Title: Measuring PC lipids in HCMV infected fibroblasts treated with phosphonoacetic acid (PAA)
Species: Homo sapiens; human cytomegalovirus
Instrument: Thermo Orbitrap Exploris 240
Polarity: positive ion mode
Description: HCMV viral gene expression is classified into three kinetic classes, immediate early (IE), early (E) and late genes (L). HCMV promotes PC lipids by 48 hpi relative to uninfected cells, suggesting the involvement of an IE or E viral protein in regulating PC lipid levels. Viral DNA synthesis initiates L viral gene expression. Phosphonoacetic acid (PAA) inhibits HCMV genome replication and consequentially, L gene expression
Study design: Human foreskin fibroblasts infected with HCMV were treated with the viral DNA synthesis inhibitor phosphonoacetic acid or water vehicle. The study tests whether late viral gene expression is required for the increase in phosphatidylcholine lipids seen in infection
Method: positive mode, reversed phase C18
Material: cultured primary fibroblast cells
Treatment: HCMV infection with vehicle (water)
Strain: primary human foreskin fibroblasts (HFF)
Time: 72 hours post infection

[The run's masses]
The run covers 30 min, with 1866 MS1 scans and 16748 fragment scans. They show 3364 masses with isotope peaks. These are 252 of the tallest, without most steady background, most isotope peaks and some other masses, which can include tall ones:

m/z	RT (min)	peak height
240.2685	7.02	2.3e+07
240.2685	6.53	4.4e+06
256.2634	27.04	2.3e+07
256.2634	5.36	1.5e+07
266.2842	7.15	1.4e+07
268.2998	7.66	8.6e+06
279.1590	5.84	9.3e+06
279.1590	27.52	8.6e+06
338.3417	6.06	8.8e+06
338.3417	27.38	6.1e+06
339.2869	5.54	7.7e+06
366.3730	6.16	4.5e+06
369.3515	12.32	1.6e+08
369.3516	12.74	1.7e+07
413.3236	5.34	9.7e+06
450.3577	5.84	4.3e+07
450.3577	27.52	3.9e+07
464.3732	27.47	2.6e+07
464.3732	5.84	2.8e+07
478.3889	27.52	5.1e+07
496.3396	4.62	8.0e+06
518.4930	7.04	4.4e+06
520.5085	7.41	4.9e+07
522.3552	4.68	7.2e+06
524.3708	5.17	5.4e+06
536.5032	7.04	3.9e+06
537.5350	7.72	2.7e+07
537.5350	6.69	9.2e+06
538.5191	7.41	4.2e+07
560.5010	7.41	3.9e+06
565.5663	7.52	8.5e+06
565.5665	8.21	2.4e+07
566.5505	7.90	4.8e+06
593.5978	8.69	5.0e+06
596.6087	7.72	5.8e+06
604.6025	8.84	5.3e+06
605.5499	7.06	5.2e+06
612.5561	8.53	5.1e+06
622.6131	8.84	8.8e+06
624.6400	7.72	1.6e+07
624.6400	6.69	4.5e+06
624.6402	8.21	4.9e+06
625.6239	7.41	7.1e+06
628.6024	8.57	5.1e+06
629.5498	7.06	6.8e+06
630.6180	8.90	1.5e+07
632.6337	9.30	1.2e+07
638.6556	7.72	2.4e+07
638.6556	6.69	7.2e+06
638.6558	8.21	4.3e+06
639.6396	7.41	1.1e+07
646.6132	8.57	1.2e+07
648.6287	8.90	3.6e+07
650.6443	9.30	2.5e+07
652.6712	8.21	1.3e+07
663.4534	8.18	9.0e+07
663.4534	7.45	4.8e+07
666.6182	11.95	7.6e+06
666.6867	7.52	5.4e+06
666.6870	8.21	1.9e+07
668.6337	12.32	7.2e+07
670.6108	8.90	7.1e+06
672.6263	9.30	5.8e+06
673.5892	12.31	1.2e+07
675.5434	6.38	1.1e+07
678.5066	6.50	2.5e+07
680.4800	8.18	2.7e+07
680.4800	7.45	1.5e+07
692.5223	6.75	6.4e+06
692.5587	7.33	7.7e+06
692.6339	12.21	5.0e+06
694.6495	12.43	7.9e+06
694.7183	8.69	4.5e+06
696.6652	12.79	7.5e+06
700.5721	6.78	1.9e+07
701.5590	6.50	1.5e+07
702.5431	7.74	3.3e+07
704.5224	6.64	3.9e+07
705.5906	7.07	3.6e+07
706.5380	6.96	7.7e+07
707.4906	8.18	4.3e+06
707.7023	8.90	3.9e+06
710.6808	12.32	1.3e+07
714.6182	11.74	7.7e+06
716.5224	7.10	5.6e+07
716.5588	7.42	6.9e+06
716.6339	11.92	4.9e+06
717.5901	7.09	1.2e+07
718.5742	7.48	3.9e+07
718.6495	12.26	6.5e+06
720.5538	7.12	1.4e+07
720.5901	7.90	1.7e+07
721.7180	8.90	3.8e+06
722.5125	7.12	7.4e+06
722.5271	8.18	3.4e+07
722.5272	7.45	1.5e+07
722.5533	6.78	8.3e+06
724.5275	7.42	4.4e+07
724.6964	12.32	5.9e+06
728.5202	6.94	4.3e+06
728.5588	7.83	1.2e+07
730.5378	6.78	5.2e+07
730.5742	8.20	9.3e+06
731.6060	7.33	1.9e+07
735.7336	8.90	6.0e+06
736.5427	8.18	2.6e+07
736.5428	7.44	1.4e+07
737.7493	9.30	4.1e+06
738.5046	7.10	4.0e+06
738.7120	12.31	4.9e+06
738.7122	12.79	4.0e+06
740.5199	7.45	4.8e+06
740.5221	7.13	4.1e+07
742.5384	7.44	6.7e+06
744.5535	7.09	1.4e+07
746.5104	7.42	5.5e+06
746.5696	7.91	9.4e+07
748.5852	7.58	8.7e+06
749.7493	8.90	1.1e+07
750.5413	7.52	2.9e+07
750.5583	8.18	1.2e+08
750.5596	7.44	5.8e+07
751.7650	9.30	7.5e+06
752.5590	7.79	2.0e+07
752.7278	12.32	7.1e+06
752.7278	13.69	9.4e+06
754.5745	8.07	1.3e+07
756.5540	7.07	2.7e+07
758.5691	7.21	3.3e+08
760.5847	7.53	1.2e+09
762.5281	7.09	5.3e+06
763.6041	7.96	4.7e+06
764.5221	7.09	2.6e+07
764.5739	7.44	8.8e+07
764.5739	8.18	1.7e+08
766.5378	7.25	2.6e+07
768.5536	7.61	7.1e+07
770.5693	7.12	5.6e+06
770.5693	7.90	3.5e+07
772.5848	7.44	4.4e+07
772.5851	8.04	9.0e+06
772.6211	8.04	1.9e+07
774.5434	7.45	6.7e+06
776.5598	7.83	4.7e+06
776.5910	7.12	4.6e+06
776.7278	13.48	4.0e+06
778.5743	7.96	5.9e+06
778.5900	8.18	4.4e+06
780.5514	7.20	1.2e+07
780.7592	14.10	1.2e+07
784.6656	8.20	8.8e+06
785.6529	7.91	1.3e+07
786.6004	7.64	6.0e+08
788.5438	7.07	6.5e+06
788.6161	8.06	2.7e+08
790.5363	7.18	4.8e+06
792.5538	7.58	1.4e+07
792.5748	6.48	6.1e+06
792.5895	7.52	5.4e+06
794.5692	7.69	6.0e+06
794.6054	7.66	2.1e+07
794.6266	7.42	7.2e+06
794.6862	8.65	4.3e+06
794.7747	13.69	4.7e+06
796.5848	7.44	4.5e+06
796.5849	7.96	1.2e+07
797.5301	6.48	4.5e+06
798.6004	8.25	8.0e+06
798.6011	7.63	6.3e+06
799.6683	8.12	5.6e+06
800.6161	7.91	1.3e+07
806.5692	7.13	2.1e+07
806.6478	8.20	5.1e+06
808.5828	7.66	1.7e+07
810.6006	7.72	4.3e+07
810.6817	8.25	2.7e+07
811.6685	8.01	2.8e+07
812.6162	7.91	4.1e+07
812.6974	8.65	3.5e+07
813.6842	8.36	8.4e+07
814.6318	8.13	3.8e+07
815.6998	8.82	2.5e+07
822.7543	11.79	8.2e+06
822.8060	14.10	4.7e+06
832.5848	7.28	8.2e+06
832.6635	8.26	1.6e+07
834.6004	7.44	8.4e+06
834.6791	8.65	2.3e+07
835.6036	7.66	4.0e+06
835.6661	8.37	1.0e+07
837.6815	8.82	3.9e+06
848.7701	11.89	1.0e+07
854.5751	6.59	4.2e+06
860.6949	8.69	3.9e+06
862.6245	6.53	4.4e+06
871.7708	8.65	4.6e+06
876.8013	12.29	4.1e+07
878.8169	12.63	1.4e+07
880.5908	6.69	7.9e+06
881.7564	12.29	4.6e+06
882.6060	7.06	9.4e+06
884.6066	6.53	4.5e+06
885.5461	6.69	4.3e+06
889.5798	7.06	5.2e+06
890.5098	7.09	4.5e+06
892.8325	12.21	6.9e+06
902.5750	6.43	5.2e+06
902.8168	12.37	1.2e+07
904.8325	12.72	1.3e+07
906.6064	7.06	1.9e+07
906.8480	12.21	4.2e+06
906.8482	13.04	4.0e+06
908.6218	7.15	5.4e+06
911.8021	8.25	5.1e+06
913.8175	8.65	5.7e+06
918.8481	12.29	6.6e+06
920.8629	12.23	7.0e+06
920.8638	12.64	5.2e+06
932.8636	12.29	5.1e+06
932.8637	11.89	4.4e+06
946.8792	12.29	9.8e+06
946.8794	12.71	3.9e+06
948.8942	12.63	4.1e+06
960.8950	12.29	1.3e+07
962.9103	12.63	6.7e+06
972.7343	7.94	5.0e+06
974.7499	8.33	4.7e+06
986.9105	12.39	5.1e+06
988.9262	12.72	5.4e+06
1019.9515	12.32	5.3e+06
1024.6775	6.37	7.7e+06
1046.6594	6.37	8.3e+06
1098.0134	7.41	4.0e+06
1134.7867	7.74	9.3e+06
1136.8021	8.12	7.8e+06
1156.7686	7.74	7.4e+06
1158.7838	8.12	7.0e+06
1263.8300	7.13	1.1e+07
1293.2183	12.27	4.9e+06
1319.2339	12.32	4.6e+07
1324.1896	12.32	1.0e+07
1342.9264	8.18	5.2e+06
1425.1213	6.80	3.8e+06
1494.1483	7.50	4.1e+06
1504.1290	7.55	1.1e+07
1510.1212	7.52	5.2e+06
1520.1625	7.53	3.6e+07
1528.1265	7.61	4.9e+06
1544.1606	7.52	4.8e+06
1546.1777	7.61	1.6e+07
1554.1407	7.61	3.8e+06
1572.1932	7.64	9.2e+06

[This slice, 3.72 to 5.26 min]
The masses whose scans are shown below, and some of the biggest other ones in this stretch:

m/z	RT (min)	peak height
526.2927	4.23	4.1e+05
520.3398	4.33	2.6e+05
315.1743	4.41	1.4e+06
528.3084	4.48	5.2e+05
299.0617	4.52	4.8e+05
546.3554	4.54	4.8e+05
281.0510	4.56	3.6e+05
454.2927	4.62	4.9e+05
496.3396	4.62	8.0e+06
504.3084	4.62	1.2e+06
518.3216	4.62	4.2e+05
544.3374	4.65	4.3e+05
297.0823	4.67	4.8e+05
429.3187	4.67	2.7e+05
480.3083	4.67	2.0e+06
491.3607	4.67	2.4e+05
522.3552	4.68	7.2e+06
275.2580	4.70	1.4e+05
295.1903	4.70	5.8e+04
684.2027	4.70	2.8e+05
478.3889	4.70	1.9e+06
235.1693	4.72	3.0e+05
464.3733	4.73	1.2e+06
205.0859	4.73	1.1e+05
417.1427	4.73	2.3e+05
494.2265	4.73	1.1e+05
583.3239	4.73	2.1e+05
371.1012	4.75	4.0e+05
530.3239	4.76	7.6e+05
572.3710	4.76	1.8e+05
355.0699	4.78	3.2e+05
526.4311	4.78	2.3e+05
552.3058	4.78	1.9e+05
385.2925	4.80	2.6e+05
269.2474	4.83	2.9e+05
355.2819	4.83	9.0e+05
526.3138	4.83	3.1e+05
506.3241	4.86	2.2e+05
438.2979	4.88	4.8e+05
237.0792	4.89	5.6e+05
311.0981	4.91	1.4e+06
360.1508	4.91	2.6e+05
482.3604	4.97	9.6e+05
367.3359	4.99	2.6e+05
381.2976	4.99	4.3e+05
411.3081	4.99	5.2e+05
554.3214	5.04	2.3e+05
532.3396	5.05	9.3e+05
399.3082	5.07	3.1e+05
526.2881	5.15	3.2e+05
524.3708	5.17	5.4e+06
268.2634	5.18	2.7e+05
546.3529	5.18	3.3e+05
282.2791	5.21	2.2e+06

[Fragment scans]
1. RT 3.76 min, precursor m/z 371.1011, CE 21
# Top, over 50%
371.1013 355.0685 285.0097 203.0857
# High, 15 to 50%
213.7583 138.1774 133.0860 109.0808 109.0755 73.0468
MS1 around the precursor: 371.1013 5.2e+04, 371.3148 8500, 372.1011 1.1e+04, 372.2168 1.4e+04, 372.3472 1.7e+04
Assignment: Likely siloxane background ion. Estimated probability 0.95.

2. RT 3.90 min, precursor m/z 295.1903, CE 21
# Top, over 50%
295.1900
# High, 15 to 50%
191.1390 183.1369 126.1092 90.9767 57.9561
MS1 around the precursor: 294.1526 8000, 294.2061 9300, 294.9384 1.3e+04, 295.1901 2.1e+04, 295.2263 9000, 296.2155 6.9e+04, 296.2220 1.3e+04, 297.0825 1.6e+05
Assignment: Tentative composition C17H27O4+. Another ion of the same compound would help confirm this. The spectrum may be mixed.

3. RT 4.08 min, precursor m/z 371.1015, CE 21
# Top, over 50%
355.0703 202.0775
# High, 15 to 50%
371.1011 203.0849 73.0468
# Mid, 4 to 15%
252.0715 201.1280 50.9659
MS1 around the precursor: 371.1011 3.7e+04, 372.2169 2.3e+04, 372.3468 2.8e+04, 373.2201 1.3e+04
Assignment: Likely siloxane background ion. A better scan would help confirm this. Estimated probability 0.93.

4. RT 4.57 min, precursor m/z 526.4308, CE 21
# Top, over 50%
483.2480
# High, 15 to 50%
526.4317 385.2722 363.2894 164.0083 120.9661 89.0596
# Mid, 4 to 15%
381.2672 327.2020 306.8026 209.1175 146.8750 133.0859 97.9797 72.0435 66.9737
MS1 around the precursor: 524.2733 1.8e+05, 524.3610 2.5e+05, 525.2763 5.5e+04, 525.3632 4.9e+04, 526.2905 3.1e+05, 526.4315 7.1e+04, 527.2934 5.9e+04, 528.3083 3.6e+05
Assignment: Fragment formulas: 327.2020 C14H31O8+, 209.1175 C12H17O3+. Likely formula C27H56O8 ([M+NH4]+, ion C27H60NO8+). The spectrum may be mixed.

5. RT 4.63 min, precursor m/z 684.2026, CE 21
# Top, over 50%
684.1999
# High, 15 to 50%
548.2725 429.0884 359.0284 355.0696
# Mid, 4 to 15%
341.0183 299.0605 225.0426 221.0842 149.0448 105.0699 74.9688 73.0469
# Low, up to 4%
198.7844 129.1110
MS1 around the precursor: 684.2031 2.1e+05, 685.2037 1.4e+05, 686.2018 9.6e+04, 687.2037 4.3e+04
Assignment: Likely siloxane background ion. Estimated probability 0.95.

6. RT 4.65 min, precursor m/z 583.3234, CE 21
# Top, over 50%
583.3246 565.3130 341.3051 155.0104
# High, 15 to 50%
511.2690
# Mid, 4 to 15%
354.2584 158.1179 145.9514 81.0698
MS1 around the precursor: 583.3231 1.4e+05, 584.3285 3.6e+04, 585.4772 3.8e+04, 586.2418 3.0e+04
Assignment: Precursor loses H2O to 565.3130. Fragments: 565.3130 C27H50O10P+, 341.3051 C21H41O3+, 155.0104 C3H8O5P+, 81.0698 C6H9+. Probably LPI 18:0, C27H53O12P, as [M+H-H2O]+. Estimated probability 0.77.

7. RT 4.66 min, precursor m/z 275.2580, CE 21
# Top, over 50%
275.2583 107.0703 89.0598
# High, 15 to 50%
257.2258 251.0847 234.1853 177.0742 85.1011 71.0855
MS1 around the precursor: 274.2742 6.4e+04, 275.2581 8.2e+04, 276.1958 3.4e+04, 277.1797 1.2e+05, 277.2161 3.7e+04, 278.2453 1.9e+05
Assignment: [M+H]+ of C16H34O3; a weak lead is 2-(2-dodecoxyethoxy)ethanol, CCCCCCCCCCCCOCCOCCO or something close to it. Estimated probability 0.66.

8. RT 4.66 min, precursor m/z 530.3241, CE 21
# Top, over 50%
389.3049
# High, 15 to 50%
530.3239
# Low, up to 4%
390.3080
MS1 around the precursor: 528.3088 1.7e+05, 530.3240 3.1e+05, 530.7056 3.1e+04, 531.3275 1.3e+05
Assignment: Level 3: LPE 22:4 | C27H48NO7P | [M+H]+. Double-bond position and branching are not determined.

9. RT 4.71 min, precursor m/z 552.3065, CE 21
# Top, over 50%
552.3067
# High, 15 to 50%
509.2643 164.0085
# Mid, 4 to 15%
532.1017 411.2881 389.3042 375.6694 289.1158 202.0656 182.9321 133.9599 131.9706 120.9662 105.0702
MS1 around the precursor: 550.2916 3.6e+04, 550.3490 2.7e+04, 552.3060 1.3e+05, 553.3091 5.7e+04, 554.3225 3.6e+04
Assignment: Elutes with scan 8, and the two masses fit one molecule, C27H48NO7P, as [M+H]+ there and [M+Na]+ here. Precursor loses C2H8NO4P to 411.2881. Probably LPE 22:4, C27H48NO7P, as [M+Na]+. Estimated probability 0.86.

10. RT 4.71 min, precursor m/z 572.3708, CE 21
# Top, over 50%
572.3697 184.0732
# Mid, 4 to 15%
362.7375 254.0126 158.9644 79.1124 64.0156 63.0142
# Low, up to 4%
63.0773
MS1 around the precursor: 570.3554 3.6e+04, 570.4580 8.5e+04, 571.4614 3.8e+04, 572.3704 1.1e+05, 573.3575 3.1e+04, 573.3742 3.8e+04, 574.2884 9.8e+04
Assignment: Tentative composition C30H55NO7P+. A better scan would help confirm this. Estimated probability 0.72.

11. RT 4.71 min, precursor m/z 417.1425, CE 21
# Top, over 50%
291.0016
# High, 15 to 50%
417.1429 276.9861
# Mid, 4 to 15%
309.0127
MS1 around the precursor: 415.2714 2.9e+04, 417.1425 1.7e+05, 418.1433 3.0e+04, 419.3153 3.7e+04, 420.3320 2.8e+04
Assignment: Formula candidates: C17H26N2O8P+ 0.14; C19H26KN2O6+ 0.10. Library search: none.

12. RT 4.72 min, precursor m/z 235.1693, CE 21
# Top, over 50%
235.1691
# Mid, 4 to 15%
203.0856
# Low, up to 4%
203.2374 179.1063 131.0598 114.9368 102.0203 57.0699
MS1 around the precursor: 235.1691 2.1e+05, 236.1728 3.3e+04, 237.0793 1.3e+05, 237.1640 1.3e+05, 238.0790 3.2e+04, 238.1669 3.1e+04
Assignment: Precursor loses C4H8 to 179.1063. Fragment formulas: 179.1063 C11H15O2+, 57.0699 C4H9+. Tentative composition C15H23O2+.

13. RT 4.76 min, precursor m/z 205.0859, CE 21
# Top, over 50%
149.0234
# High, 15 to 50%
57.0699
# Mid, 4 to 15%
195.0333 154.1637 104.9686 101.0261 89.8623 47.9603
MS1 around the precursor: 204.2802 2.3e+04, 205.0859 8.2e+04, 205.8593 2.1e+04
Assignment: Precursor loses C4H8 to 149.0234. Assigned ions: 149.0234 C8H5O3+, 57.0699 C4H9+. Composition C12H13O3+; not identified further. Estimated probability 0.97.

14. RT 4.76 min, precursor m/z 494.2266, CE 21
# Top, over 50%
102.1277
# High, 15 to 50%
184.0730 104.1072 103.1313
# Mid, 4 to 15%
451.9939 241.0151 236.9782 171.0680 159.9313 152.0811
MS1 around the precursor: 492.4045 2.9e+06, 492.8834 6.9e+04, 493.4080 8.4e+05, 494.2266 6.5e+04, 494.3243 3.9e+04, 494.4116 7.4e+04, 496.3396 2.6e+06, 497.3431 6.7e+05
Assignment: No confident formula. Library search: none. The spectrum may be mixed.

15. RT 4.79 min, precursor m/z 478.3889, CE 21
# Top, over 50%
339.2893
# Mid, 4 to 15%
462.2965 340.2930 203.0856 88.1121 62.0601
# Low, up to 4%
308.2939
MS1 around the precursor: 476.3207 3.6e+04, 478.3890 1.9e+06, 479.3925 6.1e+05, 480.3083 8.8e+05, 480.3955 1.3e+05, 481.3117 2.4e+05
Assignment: Assigned product ions: 339.2893 C21H39O3+, 88.1121 C5H14N+, 62.0601 C2H8NO+. Tentative composition C29H52NO4+. Estimated probability 0.58.

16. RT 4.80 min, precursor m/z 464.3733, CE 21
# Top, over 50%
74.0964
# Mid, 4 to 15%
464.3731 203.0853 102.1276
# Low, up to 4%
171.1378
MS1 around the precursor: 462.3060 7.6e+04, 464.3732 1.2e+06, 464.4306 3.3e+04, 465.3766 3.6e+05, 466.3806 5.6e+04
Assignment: Assigned ions: 102.1276 C6H16N+, 74.0964 C4H12N+. Tentative composition C28H50NO4+. Estimated probability 0.78.

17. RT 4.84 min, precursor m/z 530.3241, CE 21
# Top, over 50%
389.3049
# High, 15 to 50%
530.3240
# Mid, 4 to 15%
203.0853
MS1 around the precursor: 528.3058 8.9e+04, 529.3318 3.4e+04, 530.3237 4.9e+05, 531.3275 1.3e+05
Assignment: lysophosphatidylethanolamine; LPE 22:4; C27H48NO7P; [M+H]+.

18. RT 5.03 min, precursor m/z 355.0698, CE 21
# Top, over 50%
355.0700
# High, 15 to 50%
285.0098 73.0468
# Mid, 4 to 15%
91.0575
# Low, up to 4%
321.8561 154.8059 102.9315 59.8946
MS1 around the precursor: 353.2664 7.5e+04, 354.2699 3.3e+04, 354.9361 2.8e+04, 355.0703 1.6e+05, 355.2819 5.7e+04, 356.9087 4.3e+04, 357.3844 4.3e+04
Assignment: Likely siloxane background ion. Estimated probability 0.95.

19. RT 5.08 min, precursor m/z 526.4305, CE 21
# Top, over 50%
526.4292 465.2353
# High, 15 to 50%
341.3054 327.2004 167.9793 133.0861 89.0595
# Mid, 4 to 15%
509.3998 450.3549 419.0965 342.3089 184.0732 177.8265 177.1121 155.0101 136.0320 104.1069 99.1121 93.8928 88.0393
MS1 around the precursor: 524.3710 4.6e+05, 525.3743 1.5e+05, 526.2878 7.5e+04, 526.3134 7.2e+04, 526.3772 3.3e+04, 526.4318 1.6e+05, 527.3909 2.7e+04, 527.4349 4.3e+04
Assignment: Tentative composition C27H60NO8+. A better scan would help confirm this. The spectrum may be mixed.

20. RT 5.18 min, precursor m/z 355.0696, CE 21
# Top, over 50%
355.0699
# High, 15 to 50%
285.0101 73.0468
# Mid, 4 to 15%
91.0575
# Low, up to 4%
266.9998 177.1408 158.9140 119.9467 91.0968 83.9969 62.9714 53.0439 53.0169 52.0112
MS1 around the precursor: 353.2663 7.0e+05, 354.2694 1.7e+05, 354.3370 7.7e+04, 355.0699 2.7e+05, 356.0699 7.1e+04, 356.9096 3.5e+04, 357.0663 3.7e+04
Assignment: Likely siloxane background ion. Estimated probability 0.95.

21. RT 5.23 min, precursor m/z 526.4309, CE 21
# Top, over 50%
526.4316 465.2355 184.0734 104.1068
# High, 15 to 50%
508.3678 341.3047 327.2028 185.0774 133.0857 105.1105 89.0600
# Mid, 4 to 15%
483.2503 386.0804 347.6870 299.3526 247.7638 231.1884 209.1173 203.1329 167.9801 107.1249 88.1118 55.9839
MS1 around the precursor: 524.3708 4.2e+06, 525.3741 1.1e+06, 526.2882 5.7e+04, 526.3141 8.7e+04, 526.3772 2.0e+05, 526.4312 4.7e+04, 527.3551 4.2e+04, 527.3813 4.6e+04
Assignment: No confident formula. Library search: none. The spectrum may be mixed.

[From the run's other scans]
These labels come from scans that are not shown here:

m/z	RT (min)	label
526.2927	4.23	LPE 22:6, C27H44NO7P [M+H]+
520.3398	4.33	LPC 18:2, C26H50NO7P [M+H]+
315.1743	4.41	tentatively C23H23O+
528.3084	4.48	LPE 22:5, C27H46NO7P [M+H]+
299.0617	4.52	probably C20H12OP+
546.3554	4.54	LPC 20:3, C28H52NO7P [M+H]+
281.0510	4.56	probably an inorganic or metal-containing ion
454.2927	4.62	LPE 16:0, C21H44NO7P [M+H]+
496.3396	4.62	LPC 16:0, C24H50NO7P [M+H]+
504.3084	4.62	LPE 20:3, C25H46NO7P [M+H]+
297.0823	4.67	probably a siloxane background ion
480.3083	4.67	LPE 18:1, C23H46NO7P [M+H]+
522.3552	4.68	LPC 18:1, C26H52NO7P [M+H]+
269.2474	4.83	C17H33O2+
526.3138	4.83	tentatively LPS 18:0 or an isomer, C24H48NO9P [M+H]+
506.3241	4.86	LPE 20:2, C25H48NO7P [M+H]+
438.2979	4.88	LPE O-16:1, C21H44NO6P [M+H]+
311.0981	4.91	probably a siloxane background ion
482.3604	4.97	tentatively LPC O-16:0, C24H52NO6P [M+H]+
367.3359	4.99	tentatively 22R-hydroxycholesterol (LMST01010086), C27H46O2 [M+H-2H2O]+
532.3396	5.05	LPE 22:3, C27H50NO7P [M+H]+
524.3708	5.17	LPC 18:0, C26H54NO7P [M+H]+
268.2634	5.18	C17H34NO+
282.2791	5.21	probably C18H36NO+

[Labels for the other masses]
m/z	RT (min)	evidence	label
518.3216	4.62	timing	probably [M+Na]+ of the molecule that gives 496.3396 (LPC 16:0)
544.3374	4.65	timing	probably [M+Na]+ of the molecule that gives 522.3552 (LPC 18:1)
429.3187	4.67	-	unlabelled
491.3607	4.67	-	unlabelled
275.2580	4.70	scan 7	tentatively 2-(2-dodecoxyethoxy)ethanol or an isomer, C16H34O3 [M+H]+, usually a lab contaminant
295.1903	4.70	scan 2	tentatively C17H27O4+ (the spectrum may be mixed)
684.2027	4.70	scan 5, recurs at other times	probably a siloxane background ion (perhaps background, or a peak's tail)
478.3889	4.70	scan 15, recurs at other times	tentatively C29H52NO4+ (perhaps background, or a peak's tail)
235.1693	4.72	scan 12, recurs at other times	tentatively C15H23O2+ (perhaps background, or a peak's tail)
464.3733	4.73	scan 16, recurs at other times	tentatively C28H50NO4+ (perhaps background, or a peak's tail)
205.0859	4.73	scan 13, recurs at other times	C12H13O3+ (perhaps background, or a peak's tail)
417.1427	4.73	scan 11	unlabelled
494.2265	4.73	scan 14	unlabelled
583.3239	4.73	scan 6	likely LPI 18:0, C27H53O12P [M+H-H2O]+
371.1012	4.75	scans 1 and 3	probably a siloxane background ion
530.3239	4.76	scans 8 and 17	LPE 22:4, C27H48NO7P [M+H]+
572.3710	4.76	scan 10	tentatively C30H55NO7P+
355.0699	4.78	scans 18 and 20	probably a siloxane background ion
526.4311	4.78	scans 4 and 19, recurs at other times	probably C27H56O8 [M+NH4]+ (the spectrum may be mixed) (perhaps background, or a peak's tail)
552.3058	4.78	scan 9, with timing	probably [M+Na]+ of the molecule that gives 530.3239 (LPE 22:4)
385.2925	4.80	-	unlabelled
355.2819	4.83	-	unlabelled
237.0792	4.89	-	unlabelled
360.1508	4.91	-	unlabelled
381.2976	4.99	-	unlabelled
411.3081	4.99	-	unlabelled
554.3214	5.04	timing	probably [M+Na]+ of the molecule that gives 532.3396 (LPE 22:3)
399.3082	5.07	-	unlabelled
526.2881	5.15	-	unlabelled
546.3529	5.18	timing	probably [M+Na]+ of the molecule that gives 524.3708 (LPC 18:0)

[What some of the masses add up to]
- At 4.62 min, 2 masses probably come from one molecule, LPC 16:0 (C24H50NO7P): 496.3396 [M+H]+ and 518.3216 [M+Na]+.
- At 4.68 min, 2 masses probably come from one molecule, LPC 18:1 (C26H52NO7P): 522.3552 [M+H]+ and 544.3374 [M+Na]+.
- At 4.76 min, 2 masses probably come from one molecule, LPE 22:4 (C27H48NO7P): 530.3239 [M+H]+ and 552.3058 [M+Na]+.
- At 5.05 min, 2 masses probably come from one molecule, LPE 22:3 (C27H50NO7P): 532.3396 [M+H]+ and 554.3214 [M+Na]+.
- At 5.17 min, 2 masses probably come from one molecule, LPC 18:0 (C26H54NO7P): 524.3708 [M+H]+ and 546.3529 [M+Na]+.